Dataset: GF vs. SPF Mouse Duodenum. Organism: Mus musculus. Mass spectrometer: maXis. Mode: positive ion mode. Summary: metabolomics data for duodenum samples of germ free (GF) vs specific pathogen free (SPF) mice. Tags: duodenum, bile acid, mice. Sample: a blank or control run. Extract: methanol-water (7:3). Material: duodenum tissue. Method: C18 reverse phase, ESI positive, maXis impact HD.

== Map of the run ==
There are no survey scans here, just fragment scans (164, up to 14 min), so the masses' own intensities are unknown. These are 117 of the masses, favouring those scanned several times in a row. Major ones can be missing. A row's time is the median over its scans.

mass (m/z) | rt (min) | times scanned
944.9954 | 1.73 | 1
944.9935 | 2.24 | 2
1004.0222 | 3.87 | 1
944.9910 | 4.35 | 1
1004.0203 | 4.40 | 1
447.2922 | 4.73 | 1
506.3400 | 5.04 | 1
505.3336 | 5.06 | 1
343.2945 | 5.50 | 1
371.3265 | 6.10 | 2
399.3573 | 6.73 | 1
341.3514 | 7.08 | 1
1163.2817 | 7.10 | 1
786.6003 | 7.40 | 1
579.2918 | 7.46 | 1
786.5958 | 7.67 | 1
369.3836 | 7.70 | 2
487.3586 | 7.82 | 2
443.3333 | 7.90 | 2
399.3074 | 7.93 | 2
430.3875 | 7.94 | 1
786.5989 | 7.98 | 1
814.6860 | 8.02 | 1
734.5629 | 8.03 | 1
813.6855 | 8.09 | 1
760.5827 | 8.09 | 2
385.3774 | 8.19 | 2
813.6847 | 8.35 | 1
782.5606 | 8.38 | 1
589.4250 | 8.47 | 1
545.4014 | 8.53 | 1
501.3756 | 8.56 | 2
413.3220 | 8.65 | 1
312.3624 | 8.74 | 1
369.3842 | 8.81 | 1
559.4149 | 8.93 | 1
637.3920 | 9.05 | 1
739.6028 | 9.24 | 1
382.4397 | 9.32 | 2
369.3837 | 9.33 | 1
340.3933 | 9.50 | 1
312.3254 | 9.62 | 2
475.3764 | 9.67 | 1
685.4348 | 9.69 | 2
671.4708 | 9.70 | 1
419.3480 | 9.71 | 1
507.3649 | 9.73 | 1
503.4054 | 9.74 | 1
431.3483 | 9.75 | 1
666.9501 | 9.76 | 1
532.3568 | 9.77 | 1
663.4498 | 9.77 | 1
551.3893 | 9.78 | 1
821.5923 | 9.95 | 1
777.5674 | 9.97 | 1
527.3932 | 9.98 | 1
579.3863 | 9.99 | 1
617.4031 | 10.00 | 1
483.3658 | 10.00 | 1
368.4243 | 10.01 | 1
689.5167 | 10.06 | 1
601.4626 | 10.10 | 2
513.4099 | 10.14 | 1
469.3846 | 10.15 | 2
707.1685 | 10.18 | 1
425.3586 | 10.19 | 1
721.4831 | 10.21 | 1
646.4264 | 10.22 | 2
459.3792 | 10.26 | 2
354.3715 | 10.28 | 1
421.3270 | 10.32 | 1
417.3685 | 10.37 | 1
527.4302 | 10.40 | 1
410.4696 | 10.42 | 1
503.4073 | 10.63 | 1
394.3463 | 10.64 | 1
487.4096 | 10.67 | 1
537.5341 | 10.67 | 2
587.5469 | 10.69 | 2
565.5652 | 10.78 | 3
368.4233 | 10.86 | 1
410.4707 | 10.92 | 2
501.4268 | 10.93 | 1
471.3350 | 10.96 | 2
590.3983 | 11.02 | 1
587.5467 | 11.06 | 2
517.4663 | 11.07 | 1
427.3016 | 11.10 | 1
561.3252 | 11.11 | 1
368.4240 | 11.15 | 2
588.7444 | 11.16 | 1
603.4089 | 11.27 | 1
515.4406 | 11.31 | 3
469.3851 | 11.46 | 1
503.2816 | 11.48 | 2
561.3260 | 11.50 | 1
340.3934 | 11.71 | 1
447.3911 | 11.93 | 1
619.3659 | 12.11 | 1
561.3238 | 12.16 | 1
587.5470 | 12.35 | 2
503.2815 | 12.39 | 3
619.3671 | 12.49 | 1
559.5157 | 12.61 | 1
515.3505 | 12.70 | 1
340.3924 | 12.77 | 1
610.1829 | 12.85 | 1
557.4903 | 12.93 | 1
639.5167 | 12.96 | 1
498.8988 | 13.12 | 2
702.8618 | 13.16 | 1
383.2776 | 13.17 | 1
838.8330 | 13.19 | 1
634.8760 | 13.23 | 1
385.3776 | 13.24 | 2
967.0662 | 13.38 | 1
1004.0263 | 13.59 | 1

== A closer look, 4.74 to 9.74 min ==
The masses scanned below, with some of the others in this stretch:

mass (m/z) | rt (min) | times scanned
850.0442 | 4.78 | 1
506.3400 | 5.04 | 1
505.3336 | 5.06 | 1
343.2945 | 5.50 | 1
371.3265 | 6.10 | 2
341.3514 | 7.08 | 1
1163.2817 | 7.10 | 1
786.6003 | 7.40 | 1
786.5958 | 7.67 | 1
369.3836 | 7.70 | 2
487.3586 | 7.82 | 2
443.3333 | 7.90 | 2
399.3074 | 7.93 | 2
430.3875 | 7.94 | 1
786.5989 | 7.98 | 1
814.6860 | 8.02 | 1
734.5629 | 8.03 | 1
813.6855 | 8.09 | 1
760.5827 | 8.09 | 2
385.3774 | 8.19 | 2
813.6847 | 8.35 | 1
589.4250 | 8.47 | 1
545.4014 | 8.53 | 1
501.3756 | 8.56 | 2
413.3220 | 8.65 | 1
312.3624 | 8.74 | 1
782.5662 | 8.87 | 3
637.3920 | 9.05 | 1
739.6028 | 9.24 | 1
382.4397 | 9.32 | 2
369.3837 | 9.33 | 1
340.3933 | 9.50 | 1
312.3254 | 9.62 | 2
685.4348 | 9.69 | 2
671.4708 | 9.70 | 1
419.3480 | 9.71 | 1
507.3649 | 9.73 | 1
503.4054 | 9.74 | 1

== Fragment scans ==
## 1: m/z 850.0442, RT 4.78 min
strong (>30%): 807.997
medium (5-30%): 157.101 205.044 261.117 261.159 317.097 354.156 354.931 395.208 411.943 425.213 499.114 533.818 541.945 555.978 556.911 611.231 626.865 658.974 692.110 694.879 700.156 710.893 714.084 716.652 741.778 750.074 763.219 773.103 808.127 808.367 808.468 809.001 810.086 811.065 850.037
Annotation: Mass differences fit C3H6 to 807.997. Fragments with one fitting formula: 157.101 C12H13+. No confident formula. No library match.

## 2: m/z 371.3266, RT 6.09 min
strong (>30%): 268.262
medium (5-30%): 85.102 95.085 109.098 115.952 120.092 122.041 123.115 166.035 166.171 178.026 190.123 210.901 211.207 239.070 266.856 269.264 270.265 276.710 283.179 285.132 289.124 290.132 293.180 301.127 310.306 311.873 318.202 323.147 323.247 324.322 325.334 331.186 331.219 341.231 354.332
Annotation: Composition C21H43N2O3+; not identified further. Confidence 0.97.
Peak formulas, by exact mass: 85.102 = C6H13+; 95.085 = C7H11+; 190.123 = C12H16NO+; 268.262 = C17H34NO+

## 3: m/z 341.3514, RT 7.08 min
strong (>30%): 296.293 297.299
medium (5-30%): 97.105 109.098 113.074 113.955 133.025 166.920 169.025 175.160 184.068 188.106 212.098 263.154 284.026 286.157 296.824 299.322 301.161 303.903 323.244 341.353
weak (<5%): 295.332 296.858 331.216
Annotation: Mass differences fit C2H7N to 296.293. No confident formula. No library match.

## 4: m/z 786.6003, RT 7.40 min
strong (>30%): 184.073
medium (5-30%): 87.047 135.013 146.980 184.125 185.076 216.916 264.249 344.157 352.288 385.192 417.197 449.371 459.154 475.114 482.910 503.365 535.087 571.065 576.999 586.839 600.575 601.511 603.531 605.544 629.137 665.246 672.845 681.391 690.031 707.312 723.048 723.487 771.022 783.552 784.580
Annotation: Ion formula probably C44H85NO8P+.

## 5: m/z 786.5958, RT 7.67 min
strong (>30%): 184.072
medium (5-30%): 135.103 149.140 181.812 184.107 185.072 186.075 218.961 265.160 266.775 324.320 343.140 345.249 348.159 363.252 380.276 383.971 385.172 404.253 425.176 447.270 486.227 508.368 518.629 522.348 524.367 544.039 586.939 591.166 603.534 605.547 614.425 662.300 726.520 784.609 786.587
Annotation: Fragments are those of a phosphatidylcholine. Mass fits PC 36:2, C44H84NO8P, as [M+H]+.
Peak formulas, by exact mass: 363.252 = C22H35O4+; 603.534 = C39H71O4+

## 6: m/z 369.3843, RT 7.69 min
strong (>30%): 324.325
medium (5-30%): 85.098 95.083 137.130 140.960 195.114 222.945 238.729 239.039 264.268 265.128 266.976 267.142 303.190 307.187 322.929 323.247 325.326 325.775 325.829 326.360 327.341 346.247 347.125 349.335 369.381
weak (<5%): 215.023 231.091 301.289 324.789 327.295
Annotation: Ion formula probably C23H49N2O+. Confidence 0.66.
Peak formulas, by exact mass: 324.325 = C21H42NO+; 369.381 = precursor
Chance of each structure for C23H48N2O [M+H]+: Stearamidopropyl dimethylamine, CCCCCCCCCCCCCCCCCC(=O)NCCCN(C)C (0.31); N-[3-(dimethylamino)propyl]-16-methylheptadecanamide, CC(C)CCCCCCCCCCCCCCC(=O)NCCCN(C)C (0.13); N-[1-(dimethylamino)propan-2-yl]octadecanamide, CCCCCCCCCCCCCCCCCC(=O)NC(C)CN(C)C (0.04); not listed (0.52)

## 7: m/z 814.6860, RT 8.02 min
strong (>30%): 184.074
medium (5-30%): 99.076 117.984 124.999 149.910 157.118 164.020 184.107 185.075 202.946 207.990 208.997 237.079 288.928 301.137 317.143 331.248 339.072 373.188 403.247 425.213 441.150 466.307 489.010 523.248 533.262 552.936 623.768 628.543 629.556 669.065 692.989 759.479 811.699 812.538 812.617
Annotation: Ion formula probably C47H94N2O6P+. The selected precursor is its M+1 isotope peak.

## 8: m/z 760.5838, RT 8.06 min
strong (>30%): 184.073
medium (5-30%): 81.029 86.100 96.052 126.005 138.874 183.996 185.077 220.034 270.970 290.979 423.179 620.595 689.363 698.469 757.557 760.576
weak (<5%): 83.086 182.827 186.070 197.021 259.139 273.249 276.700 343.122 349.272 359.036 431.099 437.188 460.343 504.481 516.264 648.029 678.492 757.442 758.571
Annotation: Fragments are those of a phosphatidylcholine. Mass fits PC 34:1, C42H82NO8P, as [M+H]+. Sum composition; the individual chains are not resolved.
Peak formulas, by exact mass: 83.086 = C6H11+; 184.073 = C5H15NO4P+; 349.272 = C22H37O3+; 620.595 = C40H78NO3+

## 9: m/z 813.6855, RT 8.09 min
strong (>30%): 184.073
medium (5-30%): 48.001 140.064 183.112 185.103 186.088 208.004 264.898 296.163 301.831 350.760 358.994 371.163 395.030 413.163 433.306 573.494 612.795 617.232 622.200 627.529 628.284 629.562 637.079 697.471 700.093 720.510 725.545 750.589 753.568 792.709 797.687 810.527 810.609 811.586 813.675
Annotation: Level 3: SM 42:2;O2 | C47H93N2O6P | [M+H]+.
Peak formulas, by exact mass: 183.112 = C9H15N2O2+; 184.073 = C5H15NO4P+; 186.088 = C5H17NO4P+; 296.163 = C12H27NO5P+; 629.562 = C38H78O4P+; 813.675 = precursor

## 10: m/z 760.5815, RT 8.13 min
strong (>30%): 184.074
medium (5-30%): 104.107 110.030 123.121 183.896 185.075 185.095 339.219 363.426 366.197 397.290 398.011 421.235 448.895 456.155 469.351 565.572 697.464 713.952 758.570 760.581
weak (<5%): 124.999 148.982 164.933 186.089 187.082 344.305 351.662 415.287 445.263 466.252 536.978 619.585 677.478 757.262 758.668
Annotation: Fragments are those of a phosphatidylcholine. Mass fits PC 34:1, C42H82NO8P, as [M+H]+. Only the total of carbons and double bonds is known.
Peak formulas, by exact mass: 104.107 = C5H14NO+; 124.999 = C2H6O4P+; 184.074 = C5H15NO4P+; 185.095 = C6H18O4P+; 186.089 = C5H17NO4P+; 397.290 = C30H37+; 421.235 = C20H38O7P+; 565.572 = C41H73+; 760.581 = precursor

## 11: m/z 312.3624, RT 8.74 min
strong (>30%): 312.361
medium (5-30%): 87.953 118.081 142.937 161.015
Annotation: Ion formula probably C21H46N+.

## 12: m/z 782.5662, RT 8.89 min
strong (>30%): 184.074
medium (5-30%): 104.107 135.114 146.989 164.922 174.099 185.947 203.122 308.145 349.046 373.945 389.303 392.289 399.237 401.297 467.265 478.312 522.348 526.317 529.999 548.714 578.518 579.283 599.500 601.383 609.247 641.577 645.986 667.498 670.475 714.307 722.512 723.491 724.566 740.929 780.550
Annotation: Ion formula probably C42H82NNaO8P+. Confidence 0.66. Class: Glycerophospholipids.
Peak formulas, by exact mass: 104.107 = C5H14NO+; 308.145 = C14H23NNaO5+; 389.303 = C23H42NaO3+; 599.500 = C37H68NaO4+; 601.383 = C30H59NaO8P+; 722.512 = C39H74NNaO7P+; 723.491 = C39H73NaO8P+; 724.566 = C42H79NO6P+

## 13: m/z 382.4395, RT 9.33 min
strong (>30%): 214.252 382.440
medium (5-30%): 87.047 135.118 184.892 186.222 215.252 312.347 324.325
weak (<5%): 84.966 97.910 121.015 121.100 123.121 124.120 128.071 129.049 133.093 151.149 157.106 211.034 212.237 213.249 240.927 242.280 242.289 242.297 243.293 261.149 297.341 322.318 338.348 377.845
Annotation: Ion formula probably C26H56N+.

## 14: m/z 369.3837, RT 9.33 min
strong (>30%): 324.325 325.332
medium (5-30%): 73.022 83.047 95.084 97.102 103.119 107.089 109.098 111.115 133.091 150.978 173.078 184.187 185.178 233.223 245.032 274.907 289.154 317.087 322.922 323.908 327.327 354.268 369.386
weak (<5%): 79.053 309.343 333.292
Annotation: Likely formula C23H48N2O ([M+H]+, ion C23H49N2O+). Confidence 0.73.
Peak formulas, by exact mass: 79.053 = C6H7+; 97.102 = C7H13+; 324.325 = C21H42NO+; 369.386 = precursor
Chance of each structure for C23H48N2O [M+H]+: Stearamidopropyl dimethylamine, CCCCCCCCCCCCCCCCCC(=O)NCCCN(C)C (0.46); N-[3-(dimethylamino)propyl]-16-methylheptadecanamide, CC(C)CCCCCCCCCCCCCCC(=O)NCCCN(C)C (0.15); N-[1-(dimethylamino)propan-2-yl]octadecanamide, CCCCCCCCCCCCCCCCCC(=O)NC(C)CN(C)C (0.04); not listed (0.35)

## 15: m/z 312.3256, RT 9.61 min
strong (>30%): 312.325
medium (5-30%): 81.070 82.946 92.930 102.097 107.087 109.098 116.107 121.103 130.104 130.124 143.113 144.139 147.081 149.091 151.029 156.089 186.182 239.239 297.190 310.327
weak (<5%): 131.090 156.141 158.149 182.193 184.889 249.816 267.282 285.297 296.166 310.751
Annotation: Ion formula probably C20H42NO+.

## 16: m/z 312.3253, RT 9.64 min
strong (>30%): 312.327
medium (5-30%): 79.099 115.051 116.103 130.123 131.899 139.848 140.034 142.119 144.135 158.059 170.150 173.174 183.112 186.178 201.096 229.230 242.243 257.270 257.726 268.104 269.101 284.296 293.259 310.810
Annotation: Ion formula probably C20H42NO+. This scan alone may not settle the call.

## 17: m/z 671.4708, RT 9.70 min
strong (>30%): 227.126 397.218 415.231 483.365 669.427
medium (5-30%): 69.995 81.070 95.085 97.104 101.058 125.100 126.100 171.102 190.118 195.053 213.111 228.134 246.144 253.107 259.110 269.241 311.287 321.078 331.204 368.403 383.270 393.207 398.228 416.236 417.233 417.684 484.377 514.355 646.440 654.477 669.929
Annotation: Fragments with one fitting formula: 171.102 C9H15O3+, 81.070 C6H9+. No confident formula. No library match.

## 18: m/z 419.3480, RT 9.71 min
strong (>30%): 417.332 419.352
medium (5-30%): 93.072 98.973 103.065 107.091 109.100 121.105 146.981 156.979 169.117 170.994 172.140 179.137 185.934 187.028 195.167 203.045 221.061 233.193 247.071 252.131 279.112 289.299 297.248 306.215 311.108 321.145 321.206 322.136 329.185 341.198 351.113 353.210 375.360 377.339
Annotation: Mass differences fit C2H2O to 377.339, CO2 to 375.360. No confident formula. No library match.

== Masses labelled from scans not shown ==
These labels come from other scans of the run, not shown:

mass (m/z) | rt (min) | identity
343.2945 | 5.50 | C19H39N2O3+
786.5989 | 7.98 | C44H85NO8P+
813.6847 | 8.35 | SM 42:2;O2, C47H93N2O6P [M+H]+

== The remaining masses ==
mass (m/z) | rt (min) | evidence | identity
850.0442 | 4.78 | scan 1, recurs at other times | not assigned (perhaps background, or a peak's tail)
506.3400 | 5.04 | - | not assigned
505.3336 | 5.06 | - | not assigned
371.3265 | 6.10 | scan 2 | C21H43N2O3+
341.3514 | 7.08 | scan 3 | not assigned
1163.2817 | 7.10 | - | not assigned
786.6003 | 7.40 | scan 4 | tentatively C44H85NO8P+
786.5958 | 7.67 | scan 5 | PC 36:2, C44H84NO8P [M+H]+
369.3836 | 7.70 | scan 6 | tentatively C23H49N2O+
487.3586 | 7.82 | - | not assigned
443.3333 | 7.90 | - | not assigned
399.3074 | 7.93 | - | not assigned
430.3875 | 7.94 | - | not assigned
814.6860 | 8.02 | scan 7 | perhaps an isotope peak of C47H94N2O6P+
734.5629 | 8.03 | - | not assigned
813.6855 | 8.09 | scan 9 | SM 42:2;O2, C47H93N2O6P [M+H]+
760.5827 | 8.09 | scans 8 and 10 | PC 34:1, C42H82NO8P [M+H]+
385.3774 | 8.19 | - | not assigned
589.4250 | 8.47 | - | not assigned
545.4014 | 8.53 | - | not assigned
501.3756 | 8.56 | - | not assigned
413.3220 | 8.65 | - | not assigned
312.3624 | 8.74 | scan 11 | tentatively C21H46N+
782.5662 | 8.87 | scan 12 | tentatively C42H82NNaO8P+
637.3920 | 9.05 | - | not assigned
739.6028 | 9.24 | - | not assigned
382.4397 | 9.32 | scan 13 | tentatively C26H56N+
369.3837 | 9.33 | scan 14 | probably C23H48N2O [M+H]+
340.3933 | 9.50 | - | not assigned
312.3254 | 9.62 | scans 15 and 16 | tentatively C20H42NO+
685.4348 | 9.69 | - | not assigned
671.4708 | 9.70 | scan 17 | not assigned
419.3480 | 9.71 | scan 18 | not assigned
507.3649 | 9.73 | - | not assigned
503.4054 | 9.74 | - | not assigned